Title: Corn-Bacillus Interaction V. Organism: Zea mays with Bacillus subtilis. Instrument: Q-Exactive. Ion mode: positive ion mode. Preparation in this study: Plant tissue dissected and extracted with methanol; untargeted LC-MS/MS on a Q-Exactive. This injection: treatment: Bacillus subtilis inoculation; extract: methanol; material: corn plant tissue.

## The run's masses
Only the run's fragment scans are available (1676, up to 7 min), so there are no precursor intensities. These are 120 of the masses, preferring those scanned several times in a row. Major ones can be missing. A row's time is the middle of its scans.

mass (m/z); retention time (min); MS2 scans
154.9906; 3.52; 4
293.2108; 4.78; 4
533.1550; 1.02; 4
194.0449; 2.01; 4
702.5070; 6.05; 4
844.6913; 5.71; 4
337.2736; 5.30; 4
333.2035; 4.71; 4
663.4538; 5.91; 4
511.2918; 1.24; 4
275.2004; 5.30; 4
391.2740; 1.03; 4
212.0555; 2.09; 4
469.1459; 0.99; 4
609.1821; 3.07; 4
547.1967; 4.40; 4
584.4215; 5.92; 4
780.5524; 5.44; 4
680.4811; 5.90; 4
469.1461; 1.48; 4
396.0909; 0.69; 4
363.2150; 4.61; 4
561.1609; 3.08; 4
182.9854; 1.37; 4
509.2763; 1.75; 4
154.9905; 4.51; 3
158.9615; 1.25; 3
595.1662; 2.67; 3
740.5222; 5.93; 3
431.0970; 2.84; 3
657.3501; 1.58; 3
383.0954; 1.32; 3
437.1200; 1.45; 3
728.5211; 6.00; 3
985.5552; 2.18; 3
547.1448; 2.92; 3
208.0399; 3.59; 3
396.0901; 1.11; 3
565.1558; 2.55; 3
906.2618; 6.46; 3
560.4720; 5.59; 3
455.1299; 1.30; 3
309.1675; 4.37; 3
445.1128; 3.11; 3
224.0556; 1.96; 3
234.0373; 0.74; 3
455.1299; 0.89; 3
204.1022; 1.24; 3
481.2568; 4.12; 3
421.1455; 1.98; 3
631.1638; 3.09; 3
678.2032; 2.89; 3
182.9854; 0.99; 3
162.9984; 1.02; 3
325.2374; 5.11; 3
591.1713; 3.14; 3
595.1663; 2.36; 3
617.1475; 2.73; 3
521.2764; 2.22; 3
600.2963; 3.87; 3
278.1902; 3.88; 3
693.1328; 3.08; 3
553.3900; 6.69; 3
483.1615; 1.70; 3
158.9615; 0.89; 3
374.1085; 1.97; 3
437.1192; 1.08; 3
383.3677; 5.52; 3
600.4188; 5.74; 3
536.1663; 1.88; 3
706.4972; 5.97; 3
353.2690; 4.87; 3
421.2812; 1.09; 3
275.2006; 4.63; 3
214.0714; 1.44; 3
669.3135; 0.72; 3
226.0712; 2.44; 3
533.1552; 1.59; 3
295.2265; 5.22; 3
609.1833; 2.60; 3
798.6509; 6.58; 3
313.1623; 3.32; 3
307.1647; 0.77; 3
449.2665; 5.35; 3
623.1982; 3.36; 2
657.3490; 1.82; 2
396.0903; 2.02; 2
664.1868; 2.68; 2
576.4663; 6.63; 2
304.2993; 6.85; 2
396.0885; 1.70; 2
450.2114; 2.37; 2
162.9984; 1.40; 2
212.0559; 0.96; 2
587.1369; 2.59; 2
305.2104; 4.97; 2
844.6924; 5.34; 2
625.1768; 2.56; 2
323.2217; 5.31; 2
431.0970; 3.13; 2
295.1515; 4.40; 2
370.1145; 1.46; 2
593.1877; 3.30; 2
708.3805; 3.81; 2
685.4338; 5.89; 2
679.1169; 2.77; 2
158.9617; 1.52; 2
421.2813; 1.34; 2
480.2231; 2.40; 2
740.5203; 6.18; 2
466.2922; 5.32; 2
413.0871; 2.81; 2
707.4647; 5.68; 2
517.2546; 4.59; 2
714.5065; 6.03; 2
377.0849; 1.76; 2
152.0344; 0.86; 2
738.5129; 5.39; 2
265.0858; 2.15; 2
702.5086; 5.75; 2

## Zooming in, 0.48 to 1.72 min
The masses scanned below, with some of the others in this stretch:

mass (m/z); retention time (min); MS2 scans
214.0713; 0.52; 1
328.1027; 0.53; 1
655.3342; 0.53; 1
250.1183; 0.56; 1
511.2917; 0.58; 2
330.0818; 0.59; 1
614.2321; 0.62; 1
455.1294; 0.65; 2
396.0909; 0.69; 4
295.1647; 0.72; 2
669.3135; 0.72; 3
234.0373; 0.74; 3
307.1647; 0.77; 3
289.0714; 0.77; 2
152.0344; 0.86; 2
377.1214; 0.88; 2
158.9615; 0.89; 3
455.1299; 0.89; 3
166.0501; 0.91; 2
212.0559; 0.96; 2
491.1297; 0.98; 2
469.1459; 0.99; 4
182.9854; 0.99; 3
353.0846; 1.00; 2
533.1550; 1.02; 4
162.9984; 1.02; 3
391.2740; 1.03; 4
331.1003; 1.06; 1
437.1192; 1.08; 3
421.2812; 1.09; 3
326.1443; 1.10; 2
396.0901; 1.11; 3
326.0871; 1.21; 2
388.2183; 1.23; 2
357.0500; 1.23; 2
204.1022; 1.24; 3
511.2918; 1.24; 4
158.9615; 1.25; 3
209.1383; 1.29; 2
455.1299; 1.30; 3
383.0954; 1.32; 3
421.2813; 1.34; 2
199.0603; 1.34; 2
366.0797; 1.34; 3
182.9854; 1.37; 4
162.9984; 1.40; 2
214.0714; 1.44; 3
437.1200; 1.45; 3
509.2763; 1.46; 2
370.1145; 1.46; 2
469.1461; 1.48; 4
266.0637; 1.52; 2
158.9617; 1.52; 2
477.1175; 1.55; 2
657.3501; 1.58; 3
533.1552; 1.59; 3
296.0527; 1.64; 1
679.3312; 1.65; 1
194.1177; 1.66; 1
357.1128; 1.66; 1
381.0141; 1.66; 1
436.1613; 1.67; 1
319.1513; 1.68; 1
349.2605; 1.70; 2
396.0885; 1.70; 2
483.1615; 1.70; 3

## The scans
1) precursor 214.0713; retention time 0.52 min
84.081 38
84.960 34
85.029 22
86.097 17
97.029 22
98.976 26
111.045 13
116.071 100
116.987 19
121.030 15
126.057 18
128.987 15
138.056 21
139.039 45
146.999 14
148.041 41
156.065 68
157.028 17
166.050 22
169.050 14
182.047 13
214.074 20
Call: Ion formula C9H12NO5+; adduct and structure open. (p = 0.91)

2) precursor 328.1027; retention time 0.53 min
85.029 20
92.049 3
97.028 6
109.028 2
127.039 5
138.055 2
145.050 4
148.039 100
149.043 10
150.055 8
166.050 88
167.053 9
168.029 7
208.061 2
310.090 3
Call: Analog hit: 3-[4-[(2S,3R,4S,5S,6R)-3,4,5-trihydroxy-6-(hydroxymethyl)oxan-2-yl]oxyphenyl]prop-2-enoic acid | O=C(O)C=Cc1ccc(OC2OC(CO)C(O)C(O)C2O)cc1 | [M+H]+ | delta +0.9952 | +N -CH. That gives C14H17NO8 ([M+H]+). Treat the relationship as a lead only.

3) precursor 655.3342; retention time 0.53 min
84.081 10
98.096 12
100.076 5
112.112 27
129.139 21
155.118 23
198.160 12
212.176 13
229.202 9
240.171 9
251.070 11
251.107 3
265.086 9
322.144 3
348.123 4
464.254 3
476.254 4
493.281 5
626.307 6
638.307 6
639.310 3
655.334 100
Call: Assigned product ions: 212.176 C11H22N3O+, 155.118 C8H15N2O+, 129.139 C7H17N2+, 112.112 C7H14N+. C34H47N4O9+; most likely C34H46N4O9 as [M+H]+. No structure assigned. (p = 0.95)

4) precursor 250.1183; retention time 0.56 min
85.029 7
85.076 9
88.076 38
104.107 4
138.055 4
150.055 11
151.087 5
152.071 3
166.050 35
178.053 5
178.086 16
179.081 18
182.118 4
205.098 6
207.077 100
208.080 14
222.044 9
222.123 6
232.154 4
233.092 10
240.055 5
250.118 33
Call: Assigned ions: 207.077 C10H11N2O3+, 166.050 C8H8NO3+, 88.076 C4H10NO+. Ion formula probably C12H16N3O3+. (p = 0.56)

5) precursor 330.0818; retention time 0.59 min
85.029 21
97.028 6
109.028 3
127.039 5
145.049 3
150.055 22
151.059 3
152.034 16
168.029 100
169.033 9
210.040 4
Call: Ion formula C13H16NO9+; adduct and structure open. (p = 0.97)

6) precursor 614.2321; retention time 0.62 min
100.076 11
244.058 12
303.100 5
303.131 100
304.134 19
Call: Tentative formulas, best first: C28H37N3NaO11+, score 0.13.

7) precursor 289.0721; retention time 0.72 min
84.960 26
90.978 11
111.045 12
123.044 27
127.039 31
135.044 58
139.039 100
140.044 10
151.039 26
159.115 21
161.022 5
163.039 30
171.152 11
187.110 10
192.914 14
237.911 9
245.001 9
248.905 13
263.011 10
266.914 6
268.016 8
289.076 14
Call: Peaks explained: 139.039 C7H7O3+, 135.044 C8H7O2+. C15H13O6+; most likely C15H12O6 as [M+H]+. No structure assigned. (p = 0.93).
Structure candidates for C15H12O6 [M+H]+, most likely first: 2-(2,6-dihydroxyphenyl)-5,7-dihydroxy-4H-chromen-3-one, O=C1Cc2c(O)cc(O)cc2OC1c1c(O)cccc1O (0.10) | 2-(3,4-dihydroxyphenyl)-4H-chromene-3,5,7-triol, OC1=C(c2ccc(O)c(O)c2)Oc2cc(O)cc(O)c2C1 (0.05) | Oc1ccc2c(c1)OC1c3c(O)cc(O)cc3OC2C1O (0.05) | not listed (0.80)

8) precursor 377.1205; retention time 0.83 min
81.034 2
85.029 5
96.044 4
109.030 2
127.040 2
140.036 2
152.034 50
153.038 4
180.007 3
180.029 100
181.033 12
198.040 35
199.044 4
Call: C14H21N2O10+; most likely C14H17NO10 as [M+NH4]+. No structure assigned. (p = 0.91).
Structure candidates for C14H17NO10 [M+NH4]+, most likely first: TRIBOA-glucoside, O=C1C(OC2OC(CO)C(O)C(O)C2O)Oc2cc(O)ccc2N1O (0.38) | Triglochinin, N#CC(OC1OC(CO)C(O)C(O)C1O)=C(C=CC(=O)O)CC(=O)O (0.03) | not listed (0.59)

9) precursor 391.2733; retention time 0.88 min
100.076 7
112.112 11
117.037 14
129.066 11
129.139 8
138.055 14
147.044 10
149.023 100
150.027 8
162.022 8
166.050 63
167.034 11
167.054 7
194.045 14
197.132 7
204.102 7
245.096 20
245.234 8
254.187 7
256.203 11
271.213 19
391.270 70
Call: Fragments with one fitting formula: 138.055 C7H8NO2+, 129.139 C7H17N2+, 129.066 C5H9N2O2+, 112.112 C7H14N+. Tentative formulas, best first: C18H39N4O3S+, score 0.13.

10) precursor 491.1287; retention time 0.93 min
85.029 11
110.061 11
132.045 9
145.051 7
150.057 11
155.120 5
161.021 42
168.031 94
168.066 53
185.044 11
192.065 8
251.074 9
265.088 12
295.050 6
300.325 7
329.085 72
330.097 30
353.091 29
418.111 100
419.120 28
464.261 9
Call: Fragments with one fitting formula: 85.029 C4H5O2+.

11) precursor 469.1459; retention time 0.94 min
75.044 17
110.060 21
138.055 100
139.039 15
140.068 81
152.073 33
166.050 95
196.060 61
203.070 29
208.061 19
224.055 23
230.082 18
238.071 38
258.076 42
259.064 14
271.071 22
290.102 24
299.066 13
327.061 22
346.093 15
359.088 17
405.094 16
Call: Fragments with one fitting formula: 139.039 C7H7O3+, 75.044 C3H7O2+.

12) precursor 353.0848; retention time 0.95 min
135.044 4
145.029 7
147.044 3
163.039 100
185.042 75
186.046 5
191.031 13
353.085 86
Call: Precursor loses C6H10O5 to 191.031. Assigned product ions: 185.042 C6H10NaO5+, 163.039 C9H7O3+. [M+Na]+ of C14H18O9; probably Vanillic acid 4-beta-d-glucoside, COc1cc(C(=O)O)ccc1OC1OC(CO)C(O)C(O)C1O or a near isomer. (p = 0.78).
Structure candidates for C14H18O9 [M+Na]+, most likely first: Vanillic acid 4-beta-d-glucoside, COc1cc(C(=O)O)ccc1OC1OC(CO)C(O)C(O)C1O (0.10) | not listed (0.90)

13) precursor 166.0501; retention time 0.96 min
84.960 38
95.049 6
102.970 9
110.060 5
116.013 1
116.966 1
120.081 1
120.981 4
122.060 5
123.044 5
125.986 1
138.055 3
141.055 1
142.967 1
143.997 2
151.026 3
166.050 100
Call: Precursor loses HNCO to 123.044, CO2 to 122.060. Ion formula C8H8NO3+; adduct and structure open. May be an in-source fragment.

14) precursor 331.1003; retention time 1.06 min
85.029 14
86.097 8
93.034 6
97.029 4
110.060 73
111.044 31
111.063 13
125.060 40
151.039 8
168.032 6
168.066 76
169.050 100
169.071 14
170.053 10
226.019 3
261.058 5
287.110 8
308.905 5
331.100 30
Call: C12H20NaO9+; most likely C12H20O9 as [M+Na]+. No structure assigned. Another ion of the same compound would help confirm this. (p = 0.91)

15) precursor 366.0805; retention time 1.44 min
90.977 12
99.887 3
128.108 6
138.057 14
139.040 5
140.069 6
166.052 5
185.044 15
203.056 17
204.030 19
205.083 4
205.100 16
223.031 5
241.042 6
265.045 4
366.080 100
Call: C14H17NNaO9+; most likely C14H17NO9 as [M+Na]+. No structure assigned. Another ion of the same compound would help confirm this. (p = 0.91)

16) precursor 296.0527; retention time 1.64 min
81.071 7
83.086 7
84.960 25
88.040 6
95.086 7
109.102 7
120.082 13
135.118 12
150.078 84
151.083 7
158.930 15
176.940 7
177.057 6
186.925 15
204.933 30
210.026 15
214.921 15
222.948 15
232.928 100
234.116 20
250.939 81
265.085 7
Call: Ion formula probably C11H15KNO6+. Another ion of the same compound would help confirm this. Some main peaks are unassigned, so the spectrum may be mixed.

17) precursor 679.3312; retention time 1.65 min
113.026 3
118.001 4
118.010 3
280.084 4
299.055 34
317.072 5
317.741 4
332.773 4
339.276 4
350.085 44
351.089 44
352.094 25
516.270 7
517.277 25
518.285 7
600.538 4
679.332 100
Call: Precursor loses C6H10O5 to 517.277. Ion formula probably C34H48N4NaO9+. Another ion of the same compound would help confirm this. (p = 0.72)

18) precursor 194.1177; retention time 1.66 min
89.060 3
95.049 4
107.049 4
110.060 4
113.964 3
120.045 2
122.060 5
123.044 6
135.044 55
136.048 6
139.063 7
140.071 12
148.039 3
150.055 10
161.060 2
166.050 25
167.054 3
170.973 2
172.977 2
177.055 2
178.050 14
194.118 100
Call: Precursor loses C3H9N to 135.044. Peaks explained: 150.055 C8H8NO2+, 140.071 C7H10NO2+, 135.044 C8H7O2+, 123.044 C7H7O2+. C11H16NO2+; most likely C11H15NO2 as [M+H]+. No structure assigned. (p = 0.71)

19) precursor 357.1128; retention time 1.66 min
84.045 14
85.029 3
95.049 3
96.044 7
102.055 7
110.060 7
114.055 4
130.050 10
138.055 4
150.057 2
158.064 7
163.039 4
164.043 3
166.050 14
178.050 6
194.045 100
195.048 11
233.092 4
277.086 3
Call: Fragments with one fitting formula: 130.050 C5H8NO3+, 102.055 C4H8NO2+, 84.045 C4H6NO+.

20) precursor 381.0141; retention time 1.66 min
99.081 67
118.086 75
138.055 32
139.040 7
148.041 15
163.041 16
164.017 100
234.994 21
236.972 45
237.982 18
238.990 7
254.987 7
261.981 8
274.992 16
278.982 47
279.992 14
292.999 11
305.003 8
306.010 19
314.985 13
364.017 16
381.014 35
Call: Fragments with one fitting formula: 138.055 C7H8NO2+, 118.086 C5H12NO2+.

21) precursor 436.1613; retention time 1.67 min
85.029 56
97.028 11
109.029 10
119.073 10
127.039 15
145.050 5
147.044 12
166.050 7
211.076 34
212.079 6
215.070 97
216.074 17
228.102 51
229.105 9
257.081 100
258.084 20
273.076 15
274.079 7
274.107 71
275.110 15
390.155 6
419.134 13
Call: C21H26NO9+; most likely C21H25NO9 as [M+H]+. No structure assigned. (p = 0.96).
Structure candidates for C21H25NO9 [M+H]+, most likely first: NC(Cc1ccc(Oc2ccc(OC3OC(CO)C(O)C(O)C3O)cc2)cc1)C(=O)O (in silico) (0.15) | not listed (0.85)

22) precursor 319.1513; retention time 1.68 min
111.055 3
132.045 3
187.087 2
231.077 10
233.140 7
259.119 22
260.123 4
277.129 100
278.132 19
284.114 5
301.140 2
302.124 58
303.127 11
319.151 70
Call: Precursor loses NH3 to 302.124. Ion formula probably C14H19N6O3+. (p = 0.77)

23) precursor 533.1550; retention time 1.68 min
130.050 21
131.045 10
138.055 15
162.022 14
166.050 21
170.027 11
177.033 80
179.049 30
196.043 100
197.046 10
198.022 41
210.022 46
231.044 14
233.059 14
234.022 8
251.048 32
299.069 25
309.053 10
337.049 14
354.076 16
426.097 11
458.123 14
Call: Precursor loses C2H5NO2 to 458.123. C20H29N4O11S+; most likely C20H28N4O11S as [M+H]+. No structure assigned. (p = 0.81)

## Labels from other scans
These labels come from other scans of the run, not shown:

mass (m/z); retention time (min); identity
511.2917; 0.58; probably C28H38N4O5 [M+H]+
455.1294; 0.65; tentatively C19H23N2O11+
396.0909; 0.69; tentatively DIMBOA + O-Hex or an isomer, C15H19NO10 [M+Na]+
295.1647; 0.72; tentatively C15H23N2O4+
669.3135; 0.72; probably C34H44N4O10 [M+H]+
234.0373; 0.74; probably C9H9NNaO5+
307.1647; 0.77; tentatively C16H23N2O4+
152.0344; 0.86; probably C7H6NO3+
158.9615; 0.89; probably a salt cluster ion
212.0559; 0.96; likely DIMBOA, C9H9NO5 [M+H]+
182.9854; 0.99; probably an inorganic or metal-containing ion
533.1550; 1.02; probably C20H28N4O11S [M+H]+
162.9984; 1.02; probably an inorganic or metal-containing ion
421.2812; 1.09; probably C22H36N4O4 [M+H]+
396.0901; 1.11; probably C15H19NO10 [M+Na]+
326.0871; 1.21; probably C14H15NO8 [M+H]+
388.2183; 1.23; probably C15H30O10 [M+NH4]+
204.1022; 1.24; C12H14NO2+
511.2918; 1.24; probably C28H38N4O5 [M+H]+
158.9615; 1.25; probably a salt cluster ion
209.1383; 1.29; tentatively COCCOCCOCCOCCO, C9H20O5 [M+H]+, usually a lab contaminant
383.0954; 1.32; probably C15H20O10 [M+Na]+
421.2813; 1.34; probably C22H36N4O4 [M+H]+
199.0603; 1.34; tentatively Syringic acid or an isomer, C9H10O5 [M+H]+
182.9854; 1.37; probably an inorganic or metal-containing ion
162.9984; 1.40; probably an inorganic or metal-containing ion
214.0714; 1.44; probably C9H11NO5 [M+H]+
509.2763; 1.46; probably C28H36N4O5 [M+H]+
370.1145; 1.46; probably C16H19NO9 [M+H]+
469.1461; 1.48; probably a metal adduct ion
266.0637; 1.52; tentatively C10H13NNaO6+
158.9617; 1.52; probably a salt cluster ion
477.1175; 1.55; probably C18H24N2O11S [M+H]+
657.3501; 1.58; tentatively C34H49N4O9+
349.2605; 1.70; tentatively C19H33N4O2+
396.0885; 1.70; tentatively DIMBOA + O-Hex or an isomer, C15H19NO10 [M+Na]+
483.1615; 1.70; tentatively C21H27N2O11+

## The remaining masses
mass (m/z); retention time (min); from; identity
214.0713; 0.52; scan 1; C9H12NO5+
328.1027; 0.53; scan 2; probably C14H17NO8 [M+H]+
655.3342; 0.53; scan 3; probably C34H46N4O9 [M+H]+
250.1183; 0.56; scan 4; tentatively C12H16N3O3+
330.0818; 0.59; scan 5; C13H16NO9+
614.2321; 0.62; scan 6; unknown
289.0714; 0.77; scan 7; probably C15H12O6 [M+H]+
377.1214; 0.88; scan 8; probably C14H17NO10 [M+NH4]+
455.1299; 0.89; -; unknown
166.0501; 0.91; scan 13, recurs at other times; probably C8H8NO3+ (perhaps background, or a peak's tail)
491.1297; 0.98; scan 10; unknown
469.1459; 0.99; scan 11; unknown
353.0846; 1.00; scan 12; likely Vanillic acid 4-beta-d-glucoside or an isomer, C14H18O9 [M+Na]+
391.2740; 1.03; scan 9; unknown
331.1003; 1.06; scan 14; probably C12H20O9 [M+Na]+
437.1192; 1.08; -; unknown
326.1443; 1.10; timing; probably [M+NH4]+ of the molecule that gives 331.1003 (C12H20O9)
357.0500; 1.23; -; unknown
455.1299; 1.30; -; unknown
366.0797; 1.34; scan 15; probably C14H17NO9 [M+Na]+
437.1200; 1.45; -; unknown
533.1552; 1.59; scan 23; probably C20H28N4O11S [M+H]+
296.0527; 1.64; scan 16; tentatively C11H15KNO6+ (the spectrum may be mixed)
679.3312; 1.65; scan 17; tentatively C34H48N4NaO9+
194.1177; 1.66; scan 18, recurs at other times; probably C11H15NO2 [M+H]+ (perhaps background, or a peak's tail)
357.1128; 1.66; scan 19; unknown
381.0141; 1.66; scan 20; unknown
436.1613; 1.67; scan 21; probably C21H25NO9 [M+H]+
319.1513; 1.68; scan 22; tentatively C14H19N6O3+

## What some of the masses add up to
- At 1.06 min, 2 masses probably come from one molecule, C12H20O9: 331.1003 [M+Na]+ and 326.1443 [M+NH4]+.